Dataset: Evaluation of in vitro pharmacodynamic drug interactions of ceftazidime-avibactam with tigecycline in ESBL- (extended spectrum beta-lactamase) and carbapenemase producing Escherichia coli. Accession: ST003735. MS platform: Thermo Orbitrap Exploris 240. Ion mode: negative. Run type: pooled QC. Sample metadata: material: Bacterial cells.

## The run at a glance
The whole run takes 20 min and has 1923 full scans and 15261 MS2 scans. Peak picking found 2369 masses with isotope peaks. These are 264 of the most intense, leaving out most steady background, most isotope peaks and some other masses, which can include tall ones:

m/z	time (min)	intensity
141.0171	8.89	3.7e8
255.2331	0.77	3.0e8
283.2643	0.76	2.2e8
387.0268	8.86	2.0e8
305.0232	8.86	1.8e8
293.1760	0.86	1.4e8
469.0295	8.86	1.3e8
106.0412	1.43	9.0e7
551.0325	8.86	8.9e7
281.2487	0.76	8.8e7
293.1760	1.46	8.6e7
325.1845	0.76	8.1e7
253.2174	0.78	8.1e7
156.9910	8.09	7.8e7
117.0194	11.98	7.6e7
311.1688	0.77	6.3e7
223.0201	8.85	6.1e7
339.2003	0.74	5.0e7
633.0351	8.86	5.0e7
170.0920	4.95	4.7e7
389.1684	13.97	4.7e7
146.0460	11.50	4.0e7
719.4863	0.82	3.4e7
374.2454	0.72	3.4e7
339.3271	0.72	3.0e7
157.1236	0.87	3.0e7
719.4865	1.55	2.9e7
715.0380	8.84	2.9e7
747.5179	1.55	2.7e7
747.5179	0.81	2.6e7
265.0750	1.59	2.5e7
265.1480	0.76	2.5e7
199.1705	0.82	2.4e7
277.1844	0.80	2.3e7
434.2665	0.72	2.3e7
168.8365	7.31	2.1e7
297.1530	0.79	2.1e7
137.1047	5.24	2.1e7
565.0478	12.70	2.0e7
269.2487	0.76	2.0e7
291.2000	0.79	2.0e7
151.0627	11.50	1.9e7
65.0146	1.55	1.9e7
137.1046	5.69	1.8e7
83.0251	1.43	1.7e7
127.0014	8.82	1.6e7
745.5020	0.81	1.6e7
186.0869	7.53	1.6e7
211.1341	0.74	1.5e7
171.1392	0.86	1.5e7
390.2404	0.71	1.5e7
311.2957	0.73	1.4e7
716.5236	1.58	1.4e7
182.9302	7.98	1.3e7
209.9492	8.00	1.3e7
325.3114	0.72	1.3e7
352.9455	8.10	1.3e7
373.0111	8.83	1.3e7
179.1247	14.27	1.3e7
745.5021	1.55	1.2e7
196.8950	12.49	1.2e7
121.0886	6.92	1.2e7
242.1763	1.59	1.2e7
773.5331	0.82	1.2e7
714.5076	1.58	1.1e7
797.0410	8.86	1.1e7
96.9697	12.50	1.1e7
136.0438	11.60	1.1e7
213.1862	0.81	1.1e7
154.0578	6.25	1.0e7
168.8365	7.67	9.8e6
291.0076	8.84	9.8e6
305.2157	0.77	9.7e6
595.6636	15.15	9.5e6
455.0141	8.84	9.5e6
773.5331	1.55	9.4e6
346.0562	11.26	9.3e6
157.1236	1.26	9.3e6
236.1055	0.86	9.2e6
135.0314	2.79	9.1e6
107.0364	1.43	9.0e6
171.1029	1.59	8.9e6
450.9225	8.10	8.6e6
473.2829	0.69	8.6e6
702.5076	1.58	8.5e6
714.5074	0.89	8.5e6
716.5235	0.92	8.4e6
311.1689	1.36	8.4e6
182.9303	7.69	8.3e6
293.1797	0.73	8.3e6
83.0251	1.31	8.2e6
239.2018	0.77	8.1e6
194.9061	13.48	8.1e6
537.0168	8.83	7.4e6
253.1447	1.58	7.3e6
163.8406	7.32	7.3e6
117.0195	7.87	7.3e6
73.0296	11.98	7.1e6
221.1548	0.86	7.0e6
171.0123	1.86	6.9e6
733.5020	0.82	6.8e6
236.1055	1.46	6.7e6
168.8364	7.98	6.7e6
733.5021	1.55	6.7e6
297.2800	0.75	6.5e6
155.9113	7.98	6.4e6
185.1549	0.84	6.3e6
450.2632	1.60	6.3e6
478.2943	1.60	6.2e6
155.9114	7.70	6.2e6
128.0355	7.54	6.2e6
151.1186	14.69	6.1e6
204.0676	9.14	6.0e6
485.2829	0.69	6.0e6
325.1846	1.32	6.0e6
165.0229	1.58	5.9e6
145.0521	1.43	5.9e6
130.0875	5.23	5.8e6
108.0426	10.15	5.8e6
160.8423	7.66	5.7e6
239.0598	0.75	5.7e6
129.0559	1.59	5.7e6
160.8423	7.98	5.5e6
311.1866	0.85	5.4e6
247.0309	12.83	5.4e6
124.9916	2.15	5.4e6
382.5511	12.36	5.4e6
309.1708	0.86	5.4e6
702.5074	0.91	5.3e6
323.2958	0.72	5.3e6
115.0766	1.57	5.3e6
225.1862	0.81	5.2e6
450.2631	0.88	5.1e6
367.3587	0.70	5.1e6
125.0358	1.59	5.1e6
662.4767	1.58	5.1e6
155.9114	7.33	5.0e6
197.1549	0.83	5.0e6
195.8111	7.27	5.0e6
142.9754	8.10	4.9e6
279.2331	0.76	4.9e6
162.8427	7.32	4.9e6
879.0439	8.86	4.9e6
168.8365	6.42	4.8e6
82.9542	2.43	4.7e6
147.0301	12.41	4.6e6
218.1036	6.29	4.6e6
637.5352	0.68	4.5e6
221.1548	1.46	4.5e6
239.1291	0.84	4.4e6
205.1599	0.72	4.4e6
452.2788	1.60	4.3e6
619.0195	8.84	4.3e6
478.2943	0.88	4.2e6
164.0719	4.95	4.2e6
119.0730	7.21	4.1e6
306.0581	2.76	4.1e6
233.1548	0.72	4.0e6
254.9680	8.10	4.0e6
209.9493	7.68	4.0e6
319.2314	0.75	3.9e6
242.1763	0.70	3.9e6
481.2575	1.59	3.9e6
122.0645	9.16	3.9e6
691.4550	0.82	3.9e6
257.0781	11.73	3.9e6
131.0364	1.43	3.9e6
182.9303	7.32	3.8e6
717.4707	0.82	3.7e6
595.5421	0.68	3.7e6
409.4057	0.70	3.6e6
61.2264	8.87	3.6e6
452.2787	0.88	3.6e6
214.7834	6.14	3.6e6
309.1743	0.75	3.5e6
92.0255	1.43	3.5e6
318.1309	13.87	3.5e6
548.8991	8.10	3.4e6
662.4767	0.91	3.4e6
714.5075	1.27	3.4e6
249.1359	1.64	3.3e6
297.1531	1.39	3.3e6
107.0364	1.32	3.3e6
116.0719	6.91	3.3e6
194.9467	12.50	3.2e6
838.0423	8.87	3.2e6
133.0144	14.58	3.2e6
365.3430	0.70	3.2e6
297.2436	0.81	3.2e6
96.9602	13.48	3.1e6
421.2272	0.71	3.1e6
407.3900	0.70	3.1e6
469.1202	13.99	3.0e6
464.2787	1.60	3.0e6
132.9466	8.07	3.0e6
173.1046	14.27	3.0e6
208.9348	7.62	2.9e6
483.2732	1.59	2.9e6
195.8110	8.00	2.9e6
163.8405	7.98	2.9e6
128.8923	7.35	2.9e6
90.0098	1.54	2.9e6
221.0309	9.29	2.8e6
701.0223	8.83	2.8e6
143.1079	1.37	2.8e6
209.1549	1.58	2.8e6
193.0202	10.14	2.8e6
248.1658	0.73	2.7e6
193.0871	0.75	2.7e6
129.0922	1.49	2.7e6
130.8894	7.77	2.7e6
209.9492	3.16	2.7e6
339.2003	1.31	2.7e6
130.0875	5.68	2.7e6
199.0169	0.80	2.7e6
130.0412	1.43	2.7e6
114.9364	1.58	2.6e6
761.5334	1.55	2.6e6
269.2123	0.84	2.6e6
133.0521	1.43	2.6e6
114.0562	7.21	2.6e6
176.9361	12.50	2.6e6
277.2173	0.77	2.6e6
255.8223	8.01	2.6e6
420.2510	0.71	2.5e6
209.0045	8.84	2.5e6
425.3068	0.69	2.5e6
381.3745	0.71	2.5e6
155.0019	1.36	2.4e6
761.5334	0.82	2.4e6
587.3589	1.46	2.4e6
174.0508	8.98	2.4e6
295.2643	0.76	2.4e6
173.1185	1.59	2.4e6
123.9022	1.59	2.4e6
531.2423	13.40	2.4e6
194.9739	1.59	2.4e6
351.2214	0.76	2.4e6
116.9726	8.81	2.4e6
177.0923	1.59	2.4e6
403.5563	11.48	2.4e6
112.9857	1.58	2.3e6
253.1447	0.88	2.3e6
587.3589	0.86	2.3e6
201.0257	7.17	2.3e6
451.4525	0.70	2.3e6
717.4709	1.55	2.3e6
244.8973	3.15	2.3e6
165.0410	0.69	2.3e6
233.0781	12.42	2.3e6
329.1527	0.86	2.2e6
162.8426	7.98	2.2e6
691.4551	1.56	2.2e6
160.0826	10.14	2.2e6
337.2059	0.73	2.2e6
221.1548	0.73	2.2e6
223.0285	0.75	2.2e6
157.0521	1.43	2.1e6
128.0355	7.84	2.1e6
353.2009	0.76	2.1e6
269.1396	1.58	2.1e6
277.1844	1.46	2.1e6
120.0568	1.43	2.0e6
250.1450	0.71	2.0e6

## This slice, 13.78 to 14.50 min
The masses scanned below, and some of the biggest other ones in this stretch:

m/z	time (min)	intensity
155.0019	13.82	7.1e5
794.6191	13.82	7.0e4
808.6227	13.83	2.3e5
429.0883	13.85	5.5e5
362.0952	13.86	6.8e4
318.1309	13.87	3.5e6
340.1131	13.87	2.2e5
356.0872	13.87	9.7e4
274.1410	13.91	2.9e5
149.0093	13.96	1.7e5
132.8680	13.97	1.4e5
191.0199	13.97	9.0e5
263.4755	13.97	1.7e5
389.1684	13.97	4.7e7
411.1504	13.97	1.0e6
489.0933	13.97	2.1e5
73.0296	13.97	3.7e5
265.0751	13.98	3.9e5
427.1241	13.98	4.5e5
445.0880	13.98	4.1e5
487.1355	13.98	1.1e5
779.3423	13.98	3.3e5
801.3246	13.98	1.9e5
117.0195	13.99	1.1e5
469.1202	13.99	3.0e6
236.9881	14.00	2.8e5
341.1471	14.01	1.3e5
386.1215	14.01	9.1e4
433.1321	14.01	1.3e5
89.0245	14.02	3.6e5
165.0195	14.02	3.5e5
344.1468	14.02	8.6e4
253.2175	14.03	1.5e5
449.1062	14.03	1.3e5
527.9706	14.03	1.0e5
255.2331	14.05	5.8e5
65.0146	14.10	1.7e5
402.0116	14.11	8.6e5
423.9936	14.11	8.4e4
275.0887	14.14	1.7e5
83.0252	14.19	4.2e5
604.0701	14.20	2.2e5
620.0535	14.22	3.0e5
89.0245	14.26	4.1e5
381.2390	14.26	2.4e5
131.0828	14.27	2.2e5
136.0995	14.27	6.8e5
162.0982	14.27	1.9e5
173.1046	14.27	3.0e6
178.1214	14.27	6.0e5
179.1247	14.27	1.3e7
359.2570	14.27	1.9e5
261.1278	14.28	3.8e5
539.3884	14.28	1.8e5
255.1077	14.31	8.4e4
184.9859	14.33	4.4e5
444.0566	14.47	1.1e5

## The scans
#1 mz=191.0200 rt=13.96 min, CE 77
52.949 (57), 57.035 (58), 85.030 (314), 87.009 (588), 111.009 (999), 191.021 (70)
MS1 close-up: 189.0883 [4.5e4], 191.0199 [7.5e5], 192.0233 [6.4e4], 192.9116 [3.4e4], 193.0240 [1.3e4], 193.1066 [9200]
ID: Likely Citric acid, O=C(O)CC(O)(CC(=O)O)C(=O)O or a close isomer (C6H8O7, [M-H]-). Estimated probability 0.80.
Possible structures for C6H8O7 [M-H]- (probability): Citric acid, O=C(O)CC(O)(CC(=O)O)C(=O)O 0.40 | 2-(dioxiran-3-ylmethyl)-2-hydroxybutanedioic acid, O=C(O)CC(O)(CC1OO1)C(=O)O 0.06 | 2-[(3R)-3,5,5-trihydroxy-2-oxooxolan-3-yl]acetic acid, O=C(O)CC1(O)CC(O)(O)OC1=O 0.05 | other 0.49
Annotated peaks: 57.035 C3H5O- loss of C3H2O6 | 85.030 C4H5O2- loss of C2H2O5 | 87.009 C3H3O3- loss of C3H4O4 | 111.009 C5H3O3- loss of CH4O4 | 191.021 precursor

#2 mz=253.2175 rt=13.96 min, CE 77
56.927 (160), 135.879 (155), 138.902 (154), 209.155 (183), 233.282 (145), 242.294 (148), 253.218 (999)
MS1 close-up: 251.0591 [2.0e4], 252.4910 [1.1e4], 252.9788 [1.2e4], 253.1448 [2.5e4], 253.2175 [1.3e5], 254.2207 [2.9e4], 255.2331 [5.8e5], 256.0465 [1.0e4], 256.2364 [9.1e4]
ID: Tentatively the lipid FA 16:1 (C16H30O2, [M-H]-).

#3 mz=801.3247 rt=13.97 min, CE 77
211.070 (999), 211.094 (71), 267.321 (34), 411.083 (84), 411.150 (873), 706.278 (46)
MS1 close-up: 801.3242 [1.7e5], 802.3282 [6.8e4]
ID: Tentative composition C30H50N8NaO16-. This ion alone may not settle the call. Estimated probability 0.79.
Annotated peaks: 211.094 C6H15N2O6-

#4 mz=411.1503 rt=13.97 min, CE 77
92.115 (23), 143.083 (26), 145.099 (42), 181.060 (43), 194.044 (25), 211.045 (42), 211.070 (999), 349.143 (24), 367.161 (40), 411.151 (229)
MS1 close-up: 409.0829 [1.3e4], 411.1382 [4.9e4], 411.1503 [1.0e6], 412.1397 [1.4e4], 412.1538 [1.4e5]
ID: Likely alanyl-gamma-glutamyl-meso-diaminopimelic acid, CC(N)C(=O)NC(CCC(=O)NC(CCCC(N)C(=O)O)C(=O)O)C(=O)O or a close isomer (C15H26N4O8, [M+Na-2H]-). This ion alone may not settle the call. Estimated probability 0.70.
Annotated peaks: 181.060 C6H10N2NaO3- | 211.045 C5H8N4NaO4- | 211.070 C7H12N2NaO4- | 367.161 C14H24N4NaO6- loss of CO2 | 411.151 precursor

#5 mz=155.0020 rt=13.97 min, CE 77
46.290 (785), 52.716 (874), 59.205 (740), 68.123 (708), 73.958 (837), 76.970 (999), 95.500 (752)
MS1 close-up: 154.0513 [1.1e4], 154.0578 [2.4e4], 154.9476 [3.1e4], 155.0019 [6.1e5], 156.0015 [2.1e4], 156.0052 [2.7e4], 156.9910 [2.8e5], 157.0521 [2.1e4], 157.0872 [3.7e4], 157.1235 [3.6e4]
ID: Tentative composition C3H7O5S-. This scan alone may not settle the call. Some main peaks are unassigned, so the spectrum may be mixed.

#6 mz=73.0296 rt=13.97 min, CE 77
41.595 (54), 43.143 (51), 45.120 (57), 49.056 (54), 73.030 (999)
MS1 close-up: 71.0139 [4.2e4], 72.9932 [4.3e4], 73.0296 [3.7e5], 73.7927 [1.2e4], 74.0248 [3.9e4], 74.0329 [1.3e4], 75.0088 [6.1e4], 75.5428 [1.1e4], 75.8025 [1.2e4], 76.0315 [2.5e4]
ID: Tentative composition C3H5O2-. This scan alone may not settle the call.

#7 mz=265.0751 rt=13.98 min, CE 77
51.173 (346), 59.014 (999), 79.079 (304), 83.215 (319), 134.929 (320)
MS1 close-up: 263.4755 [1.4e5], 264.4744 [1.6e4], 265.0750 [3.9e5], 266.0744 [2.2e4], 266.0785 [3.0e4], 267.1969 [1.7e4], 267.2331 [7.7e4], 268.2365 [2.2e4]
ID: Tentative composition C10H17O6S-. This scan alone may not settle the call. Some main peaks are unassigned, so the spectrum may be mixed.

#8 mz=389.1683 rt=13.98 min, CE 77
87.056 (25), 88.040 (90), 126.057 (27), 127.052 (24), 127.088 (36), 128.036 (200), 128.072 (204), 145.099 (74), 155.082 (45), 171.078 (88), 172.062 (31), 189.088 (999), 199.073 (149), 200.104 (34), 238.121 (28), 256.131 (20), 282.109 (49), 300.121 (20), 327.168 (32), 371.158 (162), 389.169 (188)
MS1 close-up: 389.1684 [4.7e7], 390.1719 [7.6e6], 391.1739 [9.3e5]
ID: Comes out with scan 4, and together they fit one molecule, C15H26N4O8, as [M+Na-2H]- there and [M-H]- here. Likely alanyl-gamma-glutamyl-meso-diaminopimelic acid, CC(N)C(=O)NC(CCC(=O)NC(CCCC(N)C(=O)O)C(=O)O)C(=O)O or a close isomer (C15H26N4O8, [M-H]-). Estimated probability 0.74.
Annotated peaks: 88.040 C3H6NO2- | 128.036 C5H6NO3- | 128.072 C6H10NO2- | 145.099 C6H13N2O2- | 155.082 C7H11N2O2- | 171.078 C7H11N2O3- | 189.088 C7H13N2O4- | 199.073 C8H11N2O4- loss of C7H14N2O4 | 282.109 C12H16N3O5- loss of C3H9NO3 | 371.158 C15H23N4O7- loss of H2O | 389.169 precursor

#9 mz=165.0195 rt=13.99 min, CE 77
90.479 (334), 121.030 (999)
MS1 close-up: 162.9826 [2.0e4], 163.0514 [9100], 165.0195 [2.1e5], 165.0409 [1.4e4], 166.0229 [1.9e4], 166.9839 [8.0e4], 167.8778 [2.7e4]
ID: Likely formula C8H6O4 ([M-H]-, ion C8H5O4-). This scan alone may not settle the call. Estimated probability 0.90.
Annotated peaks: 121.030 C7H5O2- loss of CO2

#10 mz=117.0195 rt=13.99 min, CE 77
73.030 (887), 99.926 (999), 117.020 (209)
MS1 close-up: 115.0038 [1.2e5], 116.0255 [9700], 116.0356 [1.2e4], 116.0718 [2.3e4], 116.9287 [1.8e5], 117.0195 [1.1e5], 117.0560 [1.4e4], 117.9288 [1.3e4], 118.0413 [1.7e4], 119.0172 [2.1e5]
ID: Ion formula C4H5O4-; adduct and structure open. The spectrum may be mixed.

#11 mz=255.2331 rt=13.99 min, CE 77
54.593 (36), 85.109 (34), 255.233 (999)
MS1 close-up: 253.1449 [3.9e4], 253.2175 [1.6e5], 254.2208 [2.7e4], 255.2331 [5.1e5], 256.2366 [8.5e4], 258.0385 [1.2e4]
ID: Tentative composition C16H31O2-. This scan alone may not settle the call.

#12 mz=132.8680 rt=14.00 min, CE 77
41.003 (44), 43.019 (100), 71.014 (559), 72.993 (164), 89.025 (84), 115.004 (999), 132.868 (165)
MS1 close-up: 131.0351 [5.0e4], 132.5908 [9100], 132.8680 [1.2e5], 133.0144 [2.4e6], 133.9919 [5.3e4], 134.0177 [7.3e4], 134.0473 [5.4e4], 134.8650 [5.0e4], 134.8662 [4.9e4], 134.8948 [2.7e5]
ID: No annotation. The spectrum may be mixed.

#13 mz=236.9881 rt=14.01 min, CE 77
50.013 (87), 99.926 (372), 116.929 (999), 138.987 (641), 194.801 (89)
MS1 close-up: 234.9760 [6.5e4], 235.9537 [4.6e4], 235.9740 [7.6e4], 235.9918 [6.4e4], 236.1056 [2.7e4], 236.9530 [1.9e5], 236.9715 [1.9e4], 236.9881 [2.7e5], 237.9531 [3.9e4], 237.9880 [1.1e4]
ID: Likely inorganic or metal-containing ion. Estimated probability 0.80.

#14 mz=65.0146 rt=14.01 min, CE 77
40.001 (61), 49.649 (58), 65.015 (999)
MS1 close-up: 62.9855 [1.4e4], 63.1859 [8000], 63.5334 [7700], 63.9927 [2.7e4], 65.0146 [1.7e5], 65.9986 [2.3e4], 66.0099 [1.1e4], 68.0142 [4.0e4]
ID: Tentative composition C3HN2-. This scan alone may not settle the call.

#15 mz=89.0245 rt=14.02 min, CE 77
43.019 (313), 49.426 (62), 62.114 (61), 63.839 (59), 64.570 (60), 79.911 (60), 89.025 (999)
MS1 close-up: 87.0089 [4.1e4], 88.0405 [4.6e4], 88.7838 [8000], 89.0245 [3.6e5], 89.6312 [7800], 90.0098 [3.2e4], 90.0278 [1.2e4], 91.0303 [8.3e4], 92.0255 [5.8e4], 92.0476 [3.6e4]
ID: Ion formula C3H5O3-; adduct and structure open. This scan alone may not settle the call. Estimated probability 0.98.
Annotated peaks: 43.019 C2H3O- loss of CH2O2 | 89.025 precursor

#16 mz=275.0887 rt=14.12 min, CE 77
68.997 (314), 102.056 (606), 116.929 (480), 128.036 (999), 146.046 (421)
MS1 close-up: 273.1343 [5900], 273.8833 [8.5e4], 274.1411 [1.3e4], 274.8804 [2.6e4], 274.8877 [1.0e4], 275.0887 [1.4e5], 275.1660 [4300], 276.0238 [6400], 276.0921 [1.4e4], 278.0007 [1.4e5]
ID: Ion formula C10H15N2O7-; adduct and structure open. Estimated probability 1.00.
Annotated peaks: 102.056 C4H8NO2- loss of C6H7NO5 | 128.036 C5H6NO3- loss of C5H9NO4 | 146.046 C5H8NO4- loss of C5H7NO3

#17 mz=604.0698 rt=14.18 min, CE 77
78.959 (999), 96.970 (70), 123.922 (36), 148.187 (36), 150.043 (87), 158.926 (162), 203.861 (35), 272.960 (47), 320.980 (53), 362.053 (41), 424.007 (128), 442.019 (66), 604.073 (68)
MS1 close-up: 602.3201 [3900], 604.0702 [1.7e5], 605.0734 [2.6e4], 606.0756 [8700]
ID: Putatively Guanosine diphosphate mannose (C16H25N5O16P2, [M-H]-): N=c1nc(O)c2ncn(C3OC(COP(=O)(O)OP(=O)(O)OC4OC(CO)C(O)C(O)C4O)C(O)C3O)c2[nH]1 Regioisomers cannot be ruled out by MS2.
Annotated peaks: 78.959 O3P- | 96.970 H2O4P- | 150.043 C5H4N5O- | 362.053 C8H18N3O9P2- | 424.007 C10H12N5O10P2- loss of C6H12O6 | 604.073 precursor

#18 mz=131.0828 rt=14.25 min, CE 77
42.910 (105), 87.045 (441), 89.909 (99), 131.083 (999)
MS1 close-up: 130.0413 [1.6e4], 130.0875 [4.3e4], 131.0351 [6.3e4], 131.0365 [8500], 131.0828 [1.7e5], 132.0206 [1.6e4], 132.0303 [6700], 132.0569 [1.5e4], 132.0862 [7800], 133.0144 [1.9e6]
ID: Ion formula C5H11N2O2-; adduct and structure open. Possibly formed in the source. Estimated probability 1.00.
Annotated peaks: 87.045 C4H7O2- loss of CH4N2 | 131.083 precursor

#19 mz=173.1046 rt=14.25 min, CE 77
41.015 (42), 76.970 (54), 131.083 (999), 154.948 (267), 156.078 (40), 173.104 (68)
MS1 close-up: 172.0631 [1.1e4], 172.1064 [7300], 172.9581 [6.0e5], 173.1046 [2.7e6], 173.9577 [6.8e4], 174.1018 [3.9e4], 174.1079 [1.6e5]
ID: Ion formula C6H13N4O2-; adduct and structure open. Estimated probability 1.00. Class: Carboxylic acids and derivatives.
Annotated peaks: 131.083 C5H11N2O2- loss of CH2N2 | 173.104 precursor

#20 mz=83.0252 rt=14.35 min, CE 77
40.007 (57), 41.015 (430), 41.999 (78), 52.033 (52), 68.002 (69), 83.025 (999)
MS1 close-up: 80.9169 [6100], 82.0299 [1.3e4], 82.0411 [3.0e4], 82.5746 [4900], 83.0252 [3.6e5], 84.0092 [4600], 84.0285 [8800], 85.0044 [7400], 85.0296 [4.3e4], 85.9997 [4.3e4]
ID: Likely formula C3H4N2O ([M-H]-, ion C3H3N2O-). Estimated probability 0.97.
Possible structures for C3H4N2O [M-H]- (probability): N-cyanoacetamide, CC(=O)NC#N 0.43 | other 0.57
Annotated peaks: 41.999 CNO- loss of C2H3N | 68.002 C2N2O-• | 83.025 precursor

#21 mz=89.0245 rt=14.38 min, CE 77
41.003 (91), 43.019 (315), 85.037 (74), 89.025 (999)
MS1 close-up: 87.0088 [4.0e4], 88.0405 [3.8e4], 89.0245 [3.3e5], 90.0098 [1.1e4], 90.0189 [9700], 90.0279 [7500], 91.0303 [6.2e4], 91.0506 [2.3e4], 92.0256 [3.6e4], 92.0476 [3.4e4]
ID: Ion formula C3H5O3-; adduct and structure open. Estimated probability 1.00.
Annotated peaks: 41.003 C2HO- loss of CH4O2 | 43.019 C2H3O- loss of CH2O2 | 89.025 precursor

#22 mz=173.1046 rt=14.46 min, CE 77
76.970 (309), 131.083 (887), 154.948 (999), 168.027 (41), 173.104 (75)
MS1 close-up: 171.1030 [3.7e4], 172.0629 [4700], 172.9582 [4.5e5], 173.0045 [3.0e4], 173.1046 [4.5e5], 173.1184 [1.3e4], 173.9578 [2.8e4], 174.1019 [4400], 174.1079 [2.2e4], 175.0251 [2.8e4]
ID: [M-H]- of C6H14N4O2, probably Arginine, NC(N)=NCCCC(N)C(=O)O. Some main peaks are unassigned, so the spectrum may be mixed. The spectrum may be mixed.

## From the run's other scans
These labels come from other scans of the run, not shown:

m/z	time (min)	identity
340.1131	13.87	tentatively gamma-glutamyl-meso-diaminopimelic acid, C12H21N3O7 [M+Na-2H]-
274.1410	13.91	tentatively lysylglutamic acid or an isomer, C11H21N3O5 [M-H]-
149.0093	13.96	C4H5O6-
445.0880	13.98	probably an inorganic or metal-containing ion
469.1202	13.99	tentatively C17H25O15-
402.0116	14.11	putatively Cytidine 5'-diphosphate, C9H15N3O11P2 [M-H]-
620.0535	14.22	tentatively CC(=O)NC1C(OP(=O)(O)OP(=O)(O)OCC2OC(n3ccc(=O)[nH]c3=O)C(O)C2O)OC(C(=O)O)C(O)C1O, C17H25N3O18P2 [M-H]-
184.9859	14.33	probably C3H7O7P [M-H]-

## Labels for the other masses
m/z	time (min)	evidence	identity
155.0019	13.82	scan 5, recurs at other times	tentatively C3H7O5S- (the spectrum may be mixed) (perhaps background, or a peak's tail)
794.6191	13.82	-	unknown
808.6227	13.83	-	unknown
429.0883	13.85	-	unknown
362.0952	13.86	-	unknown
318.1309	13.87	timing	probably [M-H]- of the molecule that gives 340.1131 (tentatively gamma-glutamyl-meso-diaminopimelic acid)
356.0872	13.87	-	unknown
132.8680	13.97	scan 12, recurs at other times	unknown (perhaps background, or a peak's tail)
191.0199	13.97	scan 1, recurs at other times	likely Citric acid or an isomer, C6H8O7 [M-H]- (perhaps background, or a peak's tail)
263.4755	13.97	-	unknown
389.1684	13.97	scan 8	likely alanyl-gamma-glutamyl-meso-diaminopimelic acid or an isomer, C15H26N4O8 [M-H]-
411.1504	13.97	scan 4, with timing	probably [M+Na-2H]- of the molecule that gives 389.1684 (C15H26N4O8)
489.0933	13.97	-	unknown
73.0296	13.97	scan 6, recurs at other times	tentatively C3H5O2- (perhaps background, or a peak's tail)
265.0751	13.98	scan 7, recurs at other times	tentatively C10H17O6S- (the spectrum may be mixed) (perhaps background, or a peak's tail)
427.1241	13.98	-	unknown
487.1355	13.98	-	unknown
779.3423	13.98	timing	probably [2M-H]- of the molecule that gives 389.1684 (C15H26N4O8)
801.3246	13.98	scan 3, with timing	probably [2M+Na-2H]- of the molecule that gives 389.1684 (C15H26N4O8)
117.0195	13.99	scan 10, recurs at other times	probably C4H5O4- (the spectrum may be mixed) (perhaps background, or a peak's tail)
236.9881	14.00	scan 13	probably an inorganic or metal-containing ion
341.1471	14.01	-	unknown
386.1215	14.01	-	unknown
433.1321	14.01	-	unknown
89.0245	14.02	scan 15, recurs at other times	probably C3H5O3- (perhaps background, or a peak's tail)
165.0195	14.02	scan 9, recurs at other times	probably C8H6O4 [M-H]- (perhaps background, or a peak's tail)
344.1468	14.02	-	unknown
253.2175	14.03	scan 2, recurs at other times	tentatively FA 16:1, C16H30O2 [M-H]- (perhaps background, or a peak's tail)
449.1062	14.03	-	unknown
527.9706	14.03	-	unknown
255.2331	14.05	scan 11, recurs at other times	tentatively C16H31O2- (perhaps background, or a peak's tail)
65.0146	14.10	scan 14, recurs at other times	tentatively C3HN2- (perhaps background, or a peak's tail)
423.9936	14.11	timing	probably [M+Na-2H]- of the molecule that gives 402.0116 (putatively Cytidine 5'-diphosphate)
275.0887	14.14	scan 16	C10H15N2O7-
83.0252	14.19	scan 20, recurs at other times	probably C3H4N2O [M-H]- (perhaps background, or a peak's tail)
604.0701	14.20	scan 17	putatively Guanosine diphosphate mannose or an isomer, C16H25N5O16P2 [M-H]-
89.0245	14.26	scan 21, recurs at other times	C3H5O3- (perhaps background, or a peak's tail)
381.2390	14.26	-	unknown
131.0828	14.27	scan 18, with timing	C5H11N2O2-, probably an in-source fragment of the molecule that gives 173.1046 (likely Arginine)
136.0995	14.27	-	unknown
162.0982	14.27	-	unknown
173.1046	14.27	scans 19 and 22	likely Arginine, C6H14N4O2 [M-H]- (the spectrum may be mixed)
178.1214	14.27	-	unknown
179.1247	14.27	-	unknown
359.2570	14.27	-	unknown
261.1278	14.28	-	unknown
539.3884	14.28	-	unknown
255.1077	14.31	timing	probably [M-H+CH3COONa]- of the molecule that gives 173.1046 (likely Arginine)
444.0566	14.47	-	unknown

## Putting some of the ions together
- At 13.87 min, 2 masses probably come from one molecule, tentatively gamma-glutamyl-meso-diaminopimelic acid (C12H21N3O7): 340.1131 [M+Na-2H]- and 318.1309 [M-H]-.
- At 13.97 min, 4 masses probably come from one molecule, likely alanyl-gamma-glutamyl-meso-diaminopimelic acid or an isomer (C15H26N4O8): 389.1684 [M-H]-, 411.1504 [M+Na-2H]-, 779.3423 [2M-H]- and 801.3246 [2M+Na-2H]-.
- At 14.11 min, 2 masses probably come from one molecule, putatively Cytidine 5'-diphosphate (C9H15N3O11P2): 402.0116 [M-H]- and 423.9936 [M+Na-2H]-.
- At 14.27 min, 3 masses probably come from one molecule, likely Arginine (C6H14N4O2): 173.1046 [M-H]-, 255.1077 [M-H+CH3COONa]- and 131.0828 fragment.